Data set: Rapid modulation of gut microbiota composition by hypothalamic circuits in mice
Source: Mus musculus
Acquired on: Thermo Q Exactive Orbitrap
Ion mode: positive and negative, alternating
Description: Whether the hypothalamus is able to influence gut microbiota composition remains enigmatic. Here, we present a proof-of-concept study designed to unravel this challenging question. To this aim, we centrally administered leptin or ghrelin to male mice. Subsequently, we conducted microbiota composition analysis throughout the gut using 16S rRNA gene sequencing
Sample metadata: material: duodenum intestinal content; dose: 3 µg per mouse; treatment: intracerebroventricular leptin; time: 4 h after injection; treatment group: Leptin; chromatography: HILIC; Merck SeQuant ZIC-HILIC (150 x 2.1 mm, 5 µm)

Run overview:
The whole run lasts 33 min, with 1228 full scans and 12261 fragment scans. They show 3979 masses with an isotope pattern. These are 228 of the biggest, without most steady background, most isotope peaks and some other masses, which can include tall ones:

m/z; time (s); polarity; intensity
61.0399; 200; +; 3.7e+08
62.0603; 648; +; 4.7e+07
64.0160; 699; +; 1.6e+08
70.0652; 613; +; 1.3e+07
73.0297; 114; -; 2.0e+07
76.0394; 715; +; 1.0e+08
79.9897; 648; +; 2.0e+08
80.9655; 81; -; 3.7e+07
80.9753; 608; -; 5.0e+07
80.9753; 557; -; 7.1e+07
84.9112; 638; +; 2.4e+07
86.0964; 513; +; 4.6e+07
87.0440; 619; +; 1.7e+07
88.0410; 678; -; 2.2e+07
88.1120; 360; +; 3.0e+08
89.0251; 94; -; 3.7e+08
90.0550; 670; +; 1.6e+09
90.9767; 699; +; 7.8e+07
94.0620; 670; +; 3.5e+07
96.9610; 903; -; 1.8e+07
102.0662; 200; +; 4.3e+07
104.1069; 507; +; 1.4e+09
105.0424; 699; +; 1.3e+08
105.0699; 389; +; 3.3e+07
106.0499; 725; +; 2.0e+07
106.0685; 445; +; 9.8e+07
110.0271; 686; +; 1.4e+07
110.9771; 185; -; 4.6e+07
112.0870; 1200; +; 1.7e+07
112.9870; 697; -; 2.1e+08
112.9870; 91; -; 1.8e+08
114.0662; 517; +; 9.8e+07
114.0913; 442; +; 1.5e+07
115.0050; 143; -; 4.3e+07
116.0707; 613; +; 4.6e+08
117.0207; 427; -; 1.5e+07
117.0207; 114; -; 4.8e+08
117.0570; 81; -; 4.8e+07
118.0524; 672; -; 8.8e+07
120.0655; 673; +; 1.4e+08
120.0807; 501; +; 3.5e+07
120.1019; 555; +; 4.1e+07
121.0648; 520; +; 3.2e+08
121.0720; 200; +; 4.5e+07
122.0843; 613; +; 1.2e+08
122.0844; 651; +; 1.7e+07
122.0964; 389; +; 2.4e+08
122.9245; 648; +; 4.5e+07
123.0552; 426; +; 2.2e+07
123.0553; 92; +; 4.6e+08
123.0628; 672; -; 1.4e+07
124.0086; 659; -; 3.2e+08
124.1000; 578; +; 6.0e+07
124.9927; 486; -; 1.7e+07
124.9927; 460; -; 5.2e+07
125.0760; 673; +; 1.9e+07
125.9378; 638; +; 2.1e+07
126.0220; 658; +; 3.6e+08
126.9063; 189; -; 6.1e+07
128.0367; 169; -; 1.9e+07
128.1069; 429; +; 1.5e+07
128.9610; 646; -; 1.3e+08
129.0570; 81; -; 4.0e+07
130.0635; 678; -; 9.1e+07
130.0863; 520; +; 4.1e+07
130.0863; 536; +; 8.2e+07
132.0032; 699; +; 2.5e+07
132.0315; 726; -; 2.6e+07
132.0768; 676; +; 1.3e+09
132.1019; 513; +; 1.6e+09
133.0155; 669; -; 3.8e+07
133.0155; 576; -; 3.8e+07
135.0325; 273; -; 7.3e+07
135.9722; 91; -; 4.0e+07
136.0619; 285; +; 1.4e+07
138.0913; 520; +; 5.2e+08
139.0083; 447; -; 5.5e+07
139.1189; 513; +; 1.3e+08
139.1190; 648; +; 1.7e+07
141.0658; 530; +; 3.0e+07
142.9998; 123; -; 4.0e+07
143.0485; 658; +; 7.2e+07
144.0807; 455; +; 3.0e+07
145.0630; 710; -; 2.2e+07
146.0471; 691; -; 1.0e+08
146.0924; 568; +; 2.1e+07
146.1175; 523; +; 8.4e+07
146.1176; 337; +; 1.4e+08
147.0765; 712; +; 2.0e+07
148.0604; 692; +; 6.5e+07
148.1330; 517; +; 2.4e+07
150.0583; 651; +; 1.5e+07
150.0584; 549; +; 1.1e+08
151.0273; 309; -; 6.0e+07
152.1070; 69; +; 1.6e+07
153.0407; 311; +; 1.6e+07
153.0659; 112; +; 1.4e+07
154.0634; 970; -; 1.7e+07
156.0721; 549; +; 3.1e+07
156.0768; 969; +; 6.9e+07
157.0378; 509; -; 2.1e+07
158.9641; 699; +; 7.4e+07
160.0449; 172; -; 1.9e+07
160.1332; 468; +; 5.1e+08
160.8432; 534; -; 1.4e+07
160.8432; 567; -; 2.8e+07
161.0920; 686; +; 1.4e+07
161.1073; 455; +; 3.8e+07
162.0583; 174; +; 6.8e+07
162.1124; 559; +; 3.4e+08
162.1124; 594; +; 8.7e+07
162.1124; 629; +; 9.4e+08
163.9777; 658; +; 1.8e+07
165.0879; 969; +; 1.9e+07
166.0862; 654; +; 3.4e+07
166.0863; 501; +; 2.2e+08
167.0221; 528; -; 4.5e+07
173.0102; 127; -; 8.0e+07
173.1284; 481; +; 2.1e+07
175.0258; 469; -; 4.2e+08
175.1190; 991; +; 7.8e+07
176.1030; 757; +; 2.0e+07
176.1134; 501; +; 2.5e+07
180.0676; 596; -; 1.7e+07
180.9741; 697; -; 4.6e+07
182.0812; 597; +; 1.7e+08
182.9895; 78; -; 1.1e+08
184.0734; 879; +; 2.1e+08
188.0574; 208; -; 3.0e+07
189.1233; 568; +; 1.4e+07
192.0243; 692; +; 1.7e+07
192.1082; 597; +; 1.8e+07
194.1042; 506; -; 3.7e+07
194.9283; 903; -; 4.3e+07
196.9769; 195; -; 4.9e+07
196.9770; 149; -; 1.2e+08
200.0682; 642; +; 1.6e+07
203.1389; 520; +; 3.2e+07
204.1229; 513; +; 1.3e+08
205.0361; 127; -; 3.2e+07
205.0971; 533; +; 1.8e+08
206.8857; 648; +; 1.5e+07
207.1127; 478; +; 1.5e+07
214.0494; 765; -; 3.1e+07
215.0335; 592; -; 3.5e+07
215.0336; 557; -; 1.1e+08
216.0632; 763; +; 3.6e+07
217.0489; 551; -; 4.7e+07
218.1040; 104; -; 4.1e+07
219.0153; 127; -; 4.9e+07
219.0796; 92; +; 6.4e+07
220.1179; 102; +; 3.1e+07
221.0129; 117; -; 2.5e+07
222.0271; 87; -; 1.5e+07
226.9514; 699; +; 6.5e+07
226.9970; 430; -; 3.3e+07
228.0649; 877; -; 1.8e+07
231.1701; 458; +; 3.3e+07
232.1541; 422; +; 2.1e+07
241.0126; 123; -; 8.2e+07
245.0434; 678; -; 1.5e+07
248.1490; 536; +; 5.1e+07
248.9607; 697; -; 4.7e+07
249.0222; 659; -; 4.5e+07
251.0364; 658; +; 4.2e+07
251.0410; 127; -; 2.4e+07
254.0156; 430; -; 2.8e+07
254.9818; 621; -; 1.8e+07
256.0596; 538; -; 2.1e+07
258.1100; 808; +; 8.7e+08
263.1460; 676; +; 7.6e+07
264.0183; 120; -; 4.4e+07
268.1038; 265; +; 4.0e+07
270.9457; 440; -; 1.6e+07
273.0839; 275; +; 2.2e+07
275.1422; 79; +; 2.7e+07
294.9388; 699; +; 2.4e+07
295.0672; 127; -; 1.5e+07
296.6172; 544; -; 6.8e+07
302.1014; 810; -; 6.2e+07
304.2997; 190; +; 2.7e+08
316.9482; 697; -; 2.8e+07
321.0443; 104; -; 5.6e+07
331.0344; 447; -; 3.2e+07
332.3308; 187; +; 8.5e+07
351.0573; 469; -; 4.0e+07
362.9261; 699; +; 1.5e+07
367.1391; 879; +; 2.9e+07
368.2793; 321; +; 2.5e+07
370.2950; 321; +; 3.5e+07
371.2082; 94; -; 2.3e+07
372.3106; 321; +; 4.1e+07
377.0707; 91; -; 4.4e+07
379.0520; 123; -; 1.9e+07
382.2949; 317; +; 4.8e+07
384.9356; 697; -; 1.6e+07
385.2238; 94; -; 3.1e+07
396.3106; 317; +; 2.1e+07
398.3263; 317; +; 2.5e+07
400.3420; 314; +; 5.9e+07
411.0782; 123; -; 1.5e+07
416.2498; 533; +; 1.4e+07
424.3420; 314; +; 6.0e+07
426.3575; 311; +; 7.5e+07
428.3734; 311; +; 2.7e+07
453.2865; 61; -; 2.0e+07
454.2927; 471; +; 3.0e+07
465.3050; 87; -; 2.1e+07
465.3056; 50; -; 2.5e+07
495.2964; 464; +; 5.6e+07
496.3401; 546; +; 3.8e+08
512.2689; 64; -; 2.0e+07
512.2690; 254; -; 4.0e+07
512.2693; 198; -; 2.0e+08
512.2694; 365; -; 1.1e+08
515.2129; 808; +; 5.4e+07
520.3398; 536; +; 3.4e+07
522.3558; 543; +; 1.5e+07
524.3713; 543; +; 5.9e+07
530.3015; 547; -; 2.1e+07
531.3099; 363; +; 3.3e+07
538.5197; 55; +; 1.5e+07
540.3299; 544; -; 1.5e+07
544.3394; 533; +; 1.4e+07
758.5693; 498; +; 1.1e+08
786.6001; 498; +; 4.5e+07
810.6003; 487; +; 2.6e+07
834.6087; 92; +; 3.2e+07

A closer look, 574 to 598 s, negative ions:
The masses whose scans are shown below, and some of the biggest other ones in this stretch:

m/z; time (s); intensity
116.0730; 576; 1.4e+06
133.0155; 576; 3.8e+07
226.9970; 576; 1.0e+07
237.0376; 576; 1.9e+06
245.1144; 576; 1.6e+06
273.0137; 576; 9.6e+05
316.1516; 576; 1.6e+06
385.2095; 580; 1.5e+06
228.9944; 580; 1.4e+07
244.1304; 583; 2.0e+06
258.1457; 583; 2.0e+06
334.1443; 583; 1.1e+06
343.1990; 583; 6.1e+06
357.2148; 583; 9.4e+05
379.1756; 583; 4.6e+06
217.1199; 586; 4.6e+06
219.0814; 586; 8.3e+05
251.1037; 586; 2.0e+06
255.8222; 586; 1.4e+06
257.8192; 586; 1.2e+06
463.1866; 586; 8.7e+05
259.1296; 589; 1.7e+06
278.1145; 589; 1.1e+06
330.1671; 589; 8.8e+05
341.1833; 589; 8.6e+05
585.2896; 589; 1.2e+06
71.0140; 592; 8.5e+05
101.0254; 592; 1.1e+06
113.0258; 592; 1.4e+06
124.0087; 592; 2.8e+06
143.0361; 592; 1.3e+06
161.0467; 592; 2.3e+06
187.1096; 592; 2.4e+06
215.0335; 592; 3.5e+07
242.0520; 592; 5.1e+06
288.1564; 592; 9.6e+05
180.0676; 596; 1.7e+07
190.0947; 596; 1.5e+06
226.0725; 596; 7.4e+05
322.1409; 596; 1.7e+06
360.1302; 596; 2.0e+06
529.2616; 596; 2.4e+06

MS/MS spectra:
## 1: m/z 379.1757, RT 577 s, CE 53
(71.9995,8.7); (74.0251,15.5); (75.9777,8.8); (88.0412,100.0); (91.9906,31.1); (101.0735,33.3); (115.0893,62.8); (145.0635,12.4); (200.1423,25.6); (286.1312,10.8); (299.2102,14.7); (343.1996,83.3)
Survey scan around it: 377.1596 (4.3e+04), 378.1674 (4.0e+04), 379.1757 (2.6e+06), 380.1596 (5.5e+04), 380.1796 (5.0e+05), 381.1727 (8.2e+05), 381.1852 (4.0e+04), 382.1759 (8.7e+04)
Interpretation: C15H28ClN4O5-; most likely C15H28N4O5 as [M+Cl]-. No structure assigned. This ion alone may not settle the call.
Annotated peaks:
74.0251: C2H4NO2-
88.0412: C3H6NO2-
91.9906: C2H3ClNO-
299.2102: C14H27N4O3- (loss of CHClO2)
343.1996: C15H27N4O5- (loss of HCl)

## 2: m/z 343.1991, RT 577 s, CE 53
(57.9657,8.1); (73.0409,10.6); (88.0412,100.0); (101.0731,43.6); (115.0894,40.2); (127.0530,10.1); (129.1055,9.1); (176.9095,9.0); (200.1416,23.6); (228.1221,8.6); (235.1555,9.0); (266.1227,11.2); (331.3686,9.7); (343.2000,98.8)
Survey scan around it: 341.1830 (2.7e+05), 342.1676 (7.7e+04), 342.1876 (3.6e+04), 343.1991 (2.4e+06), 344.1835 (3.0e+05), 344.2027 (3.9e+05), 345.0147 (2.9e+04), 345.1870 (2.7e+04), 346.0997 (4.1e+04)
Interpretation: Elutes with scan 1, and together they fit one molecule, C15H28N4O5, as [M+Cl]- there and [M-H]- here. So this ion is probably C15H27N4O5-.
Annotated peaks:
73.0409: C2H5N2O-
88.0412: C3H6NO2-
101.0731: C4H9N2O-
235.1555: C11H23O5-
343.2000: C15H27N4O5- (precursor)
Chance of each structure for C15H28N4O5 [M-H]-:
CC(NC(=O)CNC(=O)C(NC(=O)C(N)C(C)C)C(C)C)C(=O)O (in silico) (14%)
CC(C)CC(N)C(=O)NC(C)C(=O)NC(C)C(=O)NC(C)C(=O)O (10%)
other (76%)

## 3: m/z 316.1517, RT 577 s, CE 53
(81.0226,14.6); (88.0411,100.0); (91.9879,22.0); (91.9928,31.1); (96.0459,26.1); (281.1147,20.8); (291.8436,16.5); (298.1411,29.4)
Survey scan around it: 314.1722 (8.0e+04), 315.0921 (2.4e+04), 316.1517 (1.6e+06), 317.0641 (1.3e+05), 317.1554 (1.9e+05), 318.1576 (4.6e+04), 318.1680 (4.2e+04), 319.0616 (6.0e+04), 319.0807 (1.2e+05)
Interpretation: C13H22N3O6-; most likely C13H23N3O6 as [M-H]-. No structure assigned.
Annotated peaks:
81.0226: C4H3NO-•
88.0411: C3H6NO2-
96.0459: C5H6NO-
281.1147: C13H17N2O5- (loss of H2O + NH3)
298.1411: C13H20N3O5- (loss of H2O)
Chance of each structure for C13H23N3O6 [M-H]-:
Asp-Ile-Ala, CCC(C)C(NC(=O)C(N)CC(=O)O)C(=O)NC(C)C(=O)O (11%)
Asp-Leu-Ala, CC(C)CC(NC(=O)C(N)CC(=O)O)C(=O)NC(C)C(=O)O (6%)
other (83%)

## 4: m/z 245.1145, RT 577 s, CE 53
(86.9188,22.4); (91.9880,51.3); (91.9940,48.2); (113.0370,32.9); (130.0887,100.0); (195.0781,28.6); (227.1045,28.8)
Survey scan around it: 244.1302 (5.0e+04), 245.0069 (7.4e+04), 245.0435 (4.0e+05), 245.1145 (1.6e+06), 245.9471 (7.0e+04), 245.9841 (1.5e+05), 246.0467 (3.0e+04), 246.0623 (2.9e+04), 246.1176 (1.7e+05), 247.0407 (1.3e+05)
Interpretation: Ion formula C10H17N2O5-; adduct and structure open. This scan alone may not settle the call.

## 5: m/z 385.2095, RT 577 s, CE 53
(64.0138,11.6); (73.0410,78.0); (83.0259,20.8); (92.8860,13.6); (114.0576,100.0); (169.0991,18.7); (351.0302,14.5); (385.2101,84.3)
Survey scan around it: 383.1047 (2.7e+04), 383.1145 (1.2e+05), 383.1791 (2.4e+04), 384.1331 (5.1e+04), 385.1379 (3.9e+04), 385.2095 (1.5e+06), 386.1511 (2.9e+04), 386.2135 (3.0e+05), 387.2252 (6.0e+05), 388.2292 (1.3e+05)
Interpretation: C17H29N4O6-; most likely C17H30N4O6 as [M-H]-. No structure assigned.

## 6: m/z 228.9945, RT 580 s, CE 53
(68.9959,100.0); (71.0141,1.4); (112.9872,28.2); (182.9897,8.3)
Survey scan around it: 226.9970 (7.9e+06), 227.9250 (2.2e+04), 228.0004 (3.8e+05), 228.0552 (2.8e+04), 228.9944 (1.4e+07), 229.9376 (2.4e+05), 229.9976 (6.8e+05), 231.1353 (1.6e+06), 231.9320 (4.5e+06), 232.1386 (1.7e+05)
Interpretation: Best ion formula, uncertain: C4H3F6O4-.
Annotated peaks:
68.9959: CF3-
182.9897: C3HF6O2- (loss of CH2O2)

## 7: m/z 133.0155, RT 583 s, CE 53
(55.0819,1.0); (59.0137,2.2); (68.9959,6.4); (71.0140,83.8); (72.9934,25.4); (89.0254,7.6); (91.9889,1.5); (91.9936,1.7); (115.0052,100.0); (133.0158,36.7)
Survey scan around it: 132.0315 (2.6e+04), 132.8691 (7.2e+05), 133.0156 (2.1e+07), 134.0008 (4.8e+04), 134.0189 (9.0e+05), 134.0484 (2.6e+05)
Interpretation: Best ion formula, uncertain: C5HN4O-. This scan alone may not settle the call.

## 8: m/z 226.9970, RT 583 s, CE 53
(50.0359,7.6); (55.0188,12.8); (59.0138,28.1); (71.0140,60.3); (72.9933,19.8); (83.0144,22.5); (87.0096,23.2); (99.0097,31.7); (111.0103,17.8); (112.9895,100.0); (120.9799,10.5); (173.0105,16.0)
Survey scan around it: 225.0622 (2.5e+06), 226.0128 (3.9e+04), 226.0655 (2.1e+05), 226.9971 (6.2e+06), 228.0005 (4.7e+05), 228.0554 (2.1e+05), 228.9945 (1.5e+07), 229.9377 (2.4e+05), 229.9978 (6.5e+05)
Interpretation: Fragments with one fitting formula: 83.0144 C4H3O2-, 72.9933 C2HO3-, 71.0140 C3H3O2-, 59.0138 C2H3O2-, 55.0188 C3H3O-.

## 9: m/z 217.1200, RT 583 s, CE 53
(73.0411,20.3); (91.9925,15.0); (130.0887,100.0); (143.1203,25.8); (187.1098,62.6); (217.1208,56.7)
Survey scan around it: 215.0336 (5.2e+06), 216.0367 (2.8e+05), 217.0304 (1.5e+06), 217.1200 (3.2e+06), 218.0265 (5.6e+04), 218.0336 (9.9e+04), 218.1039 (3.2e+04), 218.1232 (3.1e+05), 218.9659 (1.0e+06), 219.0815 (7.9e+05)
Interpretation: Best ion formula, uncertain: C9H17N2O4-. This scan alone may not settle the call.

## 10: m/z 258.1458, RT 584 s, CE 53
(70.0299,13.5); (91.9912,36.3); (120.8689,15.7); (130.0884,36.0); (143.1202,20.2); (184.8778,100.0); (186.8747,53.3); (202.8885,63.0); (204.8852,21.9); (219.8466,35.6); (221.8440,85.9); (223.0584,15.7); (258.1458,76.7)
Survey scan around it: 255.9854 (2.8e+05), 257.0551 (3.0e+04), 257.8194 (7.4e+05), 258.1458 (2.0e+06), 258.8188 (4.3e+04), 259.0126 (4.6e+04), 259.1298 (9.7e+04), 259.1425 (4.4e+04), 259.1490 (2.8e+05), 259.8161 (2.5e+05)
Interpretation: Reads as inorganic or metal-containing ion.

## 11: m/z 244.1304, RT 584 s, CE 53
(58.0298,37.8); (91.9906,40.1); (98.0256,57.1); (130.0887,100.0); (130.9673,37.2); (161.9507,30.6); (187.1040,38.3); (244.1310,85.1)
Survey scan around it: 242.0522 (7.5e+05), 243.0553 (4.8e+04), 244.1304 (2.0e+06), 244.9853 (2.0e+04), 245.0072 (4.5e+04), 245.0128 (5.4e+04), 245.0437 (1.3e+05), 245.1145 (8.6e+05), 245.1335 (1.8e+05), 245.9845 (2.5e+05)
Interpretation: Ion formula C10H18N3O4-; adduct and structure open. This scan alone may not settle the call.

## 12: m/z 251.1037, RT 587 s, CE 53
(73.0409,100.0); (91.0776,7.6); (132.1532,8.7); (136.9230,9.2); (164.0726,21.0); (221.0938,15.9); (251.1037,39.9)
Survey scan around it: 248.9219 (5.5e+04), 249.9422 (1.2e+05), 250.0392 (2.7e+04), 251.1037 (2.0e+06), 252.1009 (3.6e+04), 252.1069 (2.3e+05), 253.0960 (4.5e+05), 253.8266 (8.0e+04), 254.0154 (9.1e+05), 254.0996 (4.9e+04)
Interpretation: [M-H]- of C12H16N2O4; probably Ser-phe, NC(CO)C(=O)NC(Cc1ccccc1)C(=O)O or a near isomer. Likely class: Carboxylic acids and derivatives.
Annotated peaks:
73.0409: C2H5N2O-
164.0726: C9H10NO2- (loss of C3H5NO2)
221.0938: C11H13N2O3- (loss of CH2O)
251.1037: C12H15N2O4- (precursor)

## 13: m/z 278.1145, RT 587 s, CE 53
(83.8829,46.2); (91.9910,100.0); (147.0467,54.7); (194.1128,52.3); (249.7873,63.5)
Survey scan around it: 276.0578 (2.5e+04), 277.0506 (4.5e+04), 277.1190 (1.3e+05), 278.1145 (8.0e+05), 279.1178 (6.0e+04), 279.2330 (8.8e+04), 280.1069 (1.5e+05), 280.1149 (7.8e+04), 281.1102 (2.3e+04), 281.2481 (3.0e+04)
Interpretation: Best ion formula, uncertain: C13H16N3O4-. This scan alone may not settle the call. Some main peaks are unassigned, so the spectrum may be mixed.

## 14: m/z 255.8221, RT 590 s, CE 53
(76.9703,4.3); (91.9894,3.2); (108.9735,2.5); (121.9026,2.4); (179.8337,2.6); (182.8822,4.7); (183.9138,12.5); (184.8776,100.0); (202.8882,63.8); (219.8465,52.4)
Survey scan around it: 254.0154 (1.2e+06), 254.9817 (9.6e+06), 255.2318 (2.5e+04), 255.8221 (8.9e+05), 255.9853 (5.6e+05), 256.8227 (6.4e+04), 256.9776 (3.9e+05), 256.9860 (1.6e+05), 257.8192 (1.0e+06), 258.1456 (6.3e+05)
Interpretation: Reads as inorganic or metal-containing ion.

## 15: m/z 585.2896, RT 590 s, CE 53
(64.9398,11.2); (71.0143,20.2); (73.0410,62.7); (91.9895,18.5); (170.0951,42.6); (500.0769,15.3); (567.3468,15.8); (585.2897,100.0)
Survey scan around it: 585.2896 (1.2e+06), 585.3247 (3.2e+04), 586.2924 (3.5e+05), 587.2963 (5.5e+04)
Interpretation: Fragments with one fitting formula: 73.0410 C2H5N2O-, 71.0143 C3H3O2-.

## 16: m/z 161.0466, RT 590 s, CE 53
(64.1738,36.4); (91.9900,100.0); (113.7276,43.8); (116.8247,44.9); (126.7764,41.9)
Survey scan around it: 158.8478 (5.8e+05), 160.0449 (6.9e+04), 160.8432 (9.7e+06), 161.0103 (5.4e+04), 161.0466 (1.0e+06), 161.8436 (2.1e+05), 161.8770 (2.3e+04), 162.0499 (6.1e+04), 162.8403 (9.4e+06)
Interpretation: Best ion formula, uncertain: C7H5N4O-. This ion alone may not settle the call. The spectrum may be mixed.

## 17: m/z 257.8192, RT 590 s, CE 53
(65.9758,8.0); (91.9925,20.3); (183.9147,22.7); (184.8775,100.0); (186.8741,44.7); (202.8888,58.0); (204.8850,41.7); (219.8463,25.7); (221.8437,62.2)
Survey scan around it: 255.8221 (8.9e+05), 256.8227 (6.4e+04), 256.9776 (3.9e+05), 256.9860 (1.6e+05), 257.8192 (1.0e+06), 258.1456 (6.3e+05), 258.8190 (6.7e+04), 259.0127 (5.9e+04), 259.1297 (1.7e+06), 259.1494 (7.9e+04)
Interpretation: Reads as inorganic or metal-containing ion.

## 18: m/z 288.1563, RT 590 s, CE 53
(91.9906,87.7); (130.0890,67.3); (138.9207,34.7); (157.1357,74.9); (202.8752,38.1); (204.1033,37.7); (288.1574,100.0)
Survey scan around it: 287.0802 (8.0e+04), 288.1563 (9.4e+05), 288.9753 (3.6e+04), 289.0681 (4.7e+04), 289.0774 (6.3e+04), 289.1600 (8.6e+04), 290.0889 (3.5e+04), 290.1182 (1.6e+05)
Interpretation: Ion formula C12H22N3O5-; adduct and structure open. This scan alone may not settle the call.

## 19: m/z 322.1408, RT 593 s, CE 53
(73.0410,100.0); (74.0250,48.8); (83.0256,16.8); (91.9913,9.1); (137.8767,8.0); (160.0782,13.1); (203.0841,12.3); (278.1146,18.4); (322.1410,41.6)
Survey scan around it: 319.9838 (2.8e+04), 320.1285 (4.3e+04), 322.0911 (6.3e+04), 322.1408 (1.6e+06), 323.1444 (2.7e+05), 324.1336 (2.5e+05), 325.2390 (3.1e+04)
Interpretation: C15H20N3O5-; most likely C15H21N3O5 as [M-H]-. No structure assigned.
Annotated peaks:
73.0410: C2H5N2O-
74.0250: C2H4NO2-
83.0256: C3H3N2O-
278.1146: C13H16N3O4- (loss of C2H4O)
322.1410: C15H20N3O5- (precursor)
Chance of each structure for C15H21N3O5 [M-H]-:
Thr-Phe-Gly, CC(O)C(N)C(=O)NC(Cc1ccccc1)C(=O)NCC(=O)O (17%)
Gly-Phe-Thr, CC(O)C(NC(=O)C(Cc1ccccc1)NC(=O)CN)C(=O)O (14%)
other (69%)

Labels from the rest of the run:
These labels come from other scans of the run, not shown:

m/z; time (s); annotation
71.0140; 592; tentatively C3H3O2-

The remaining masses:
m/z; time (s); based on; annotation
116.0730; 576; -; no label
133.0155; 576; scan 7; tentatively C5HN4O-
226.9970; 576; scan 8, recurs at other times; no label (perhaps background, or a peak's tail)
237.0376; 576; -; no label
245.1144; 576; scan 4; probably C10H17N2O5-
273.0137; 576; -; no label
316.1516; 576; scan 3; probably C13H23N3O6 [M-H]-
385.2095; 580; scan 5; probably C17H30N4O6 [M-H]-
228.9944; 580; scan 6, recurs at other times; tentatively C4H3F6O4- (perhaps background, or a peak's tail)
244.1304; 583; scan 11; probably C10H18N3O4-
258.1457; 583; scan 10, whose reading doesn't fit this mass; no label
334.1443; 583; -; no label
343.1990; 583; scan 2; probably C15H28N4O5 [M-H]-
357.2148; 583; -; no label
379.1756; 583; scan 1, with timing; probably [M+Cl]- of the molecule that gives 343.1990 (C15H28N4O5)
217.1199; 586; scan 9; tentatively C9H17N2O4-
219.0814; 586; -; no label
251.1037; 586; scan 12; likely Ser-phe or an isomer, C12H16N2O4 [M-H]-
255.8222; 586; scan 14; probably an inorganic or metal-containing ion
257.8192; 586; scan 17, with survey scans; probably an isotope peak of 255.8222
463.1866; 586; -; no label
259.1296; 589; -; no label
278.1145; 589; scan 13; tentatively C13H16N3O4- (the spectrum may be mixed)
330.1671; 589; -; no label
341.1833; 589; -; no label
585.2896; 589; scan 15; no label
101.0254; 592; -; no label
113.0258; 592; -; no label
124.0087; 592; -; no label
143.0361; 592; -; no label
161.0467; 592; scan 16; tentatively C7H5N4O- (the spectrum may be mixed)
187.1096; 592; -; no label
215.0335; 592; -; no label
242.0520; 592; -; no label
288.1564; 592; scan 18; probably C12H22N3O5-
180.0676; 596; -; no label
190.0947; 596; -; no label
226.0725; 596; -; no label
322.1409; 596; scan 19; probably C15H21N3O5 [M-H]-
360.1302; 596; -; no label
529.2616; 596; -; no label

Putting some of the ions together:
- At 583 s, 2 masses probably come from one molecule, C15H28N4O5: 343.1990 [M-H]- and 379.1756 [M+Cl]-.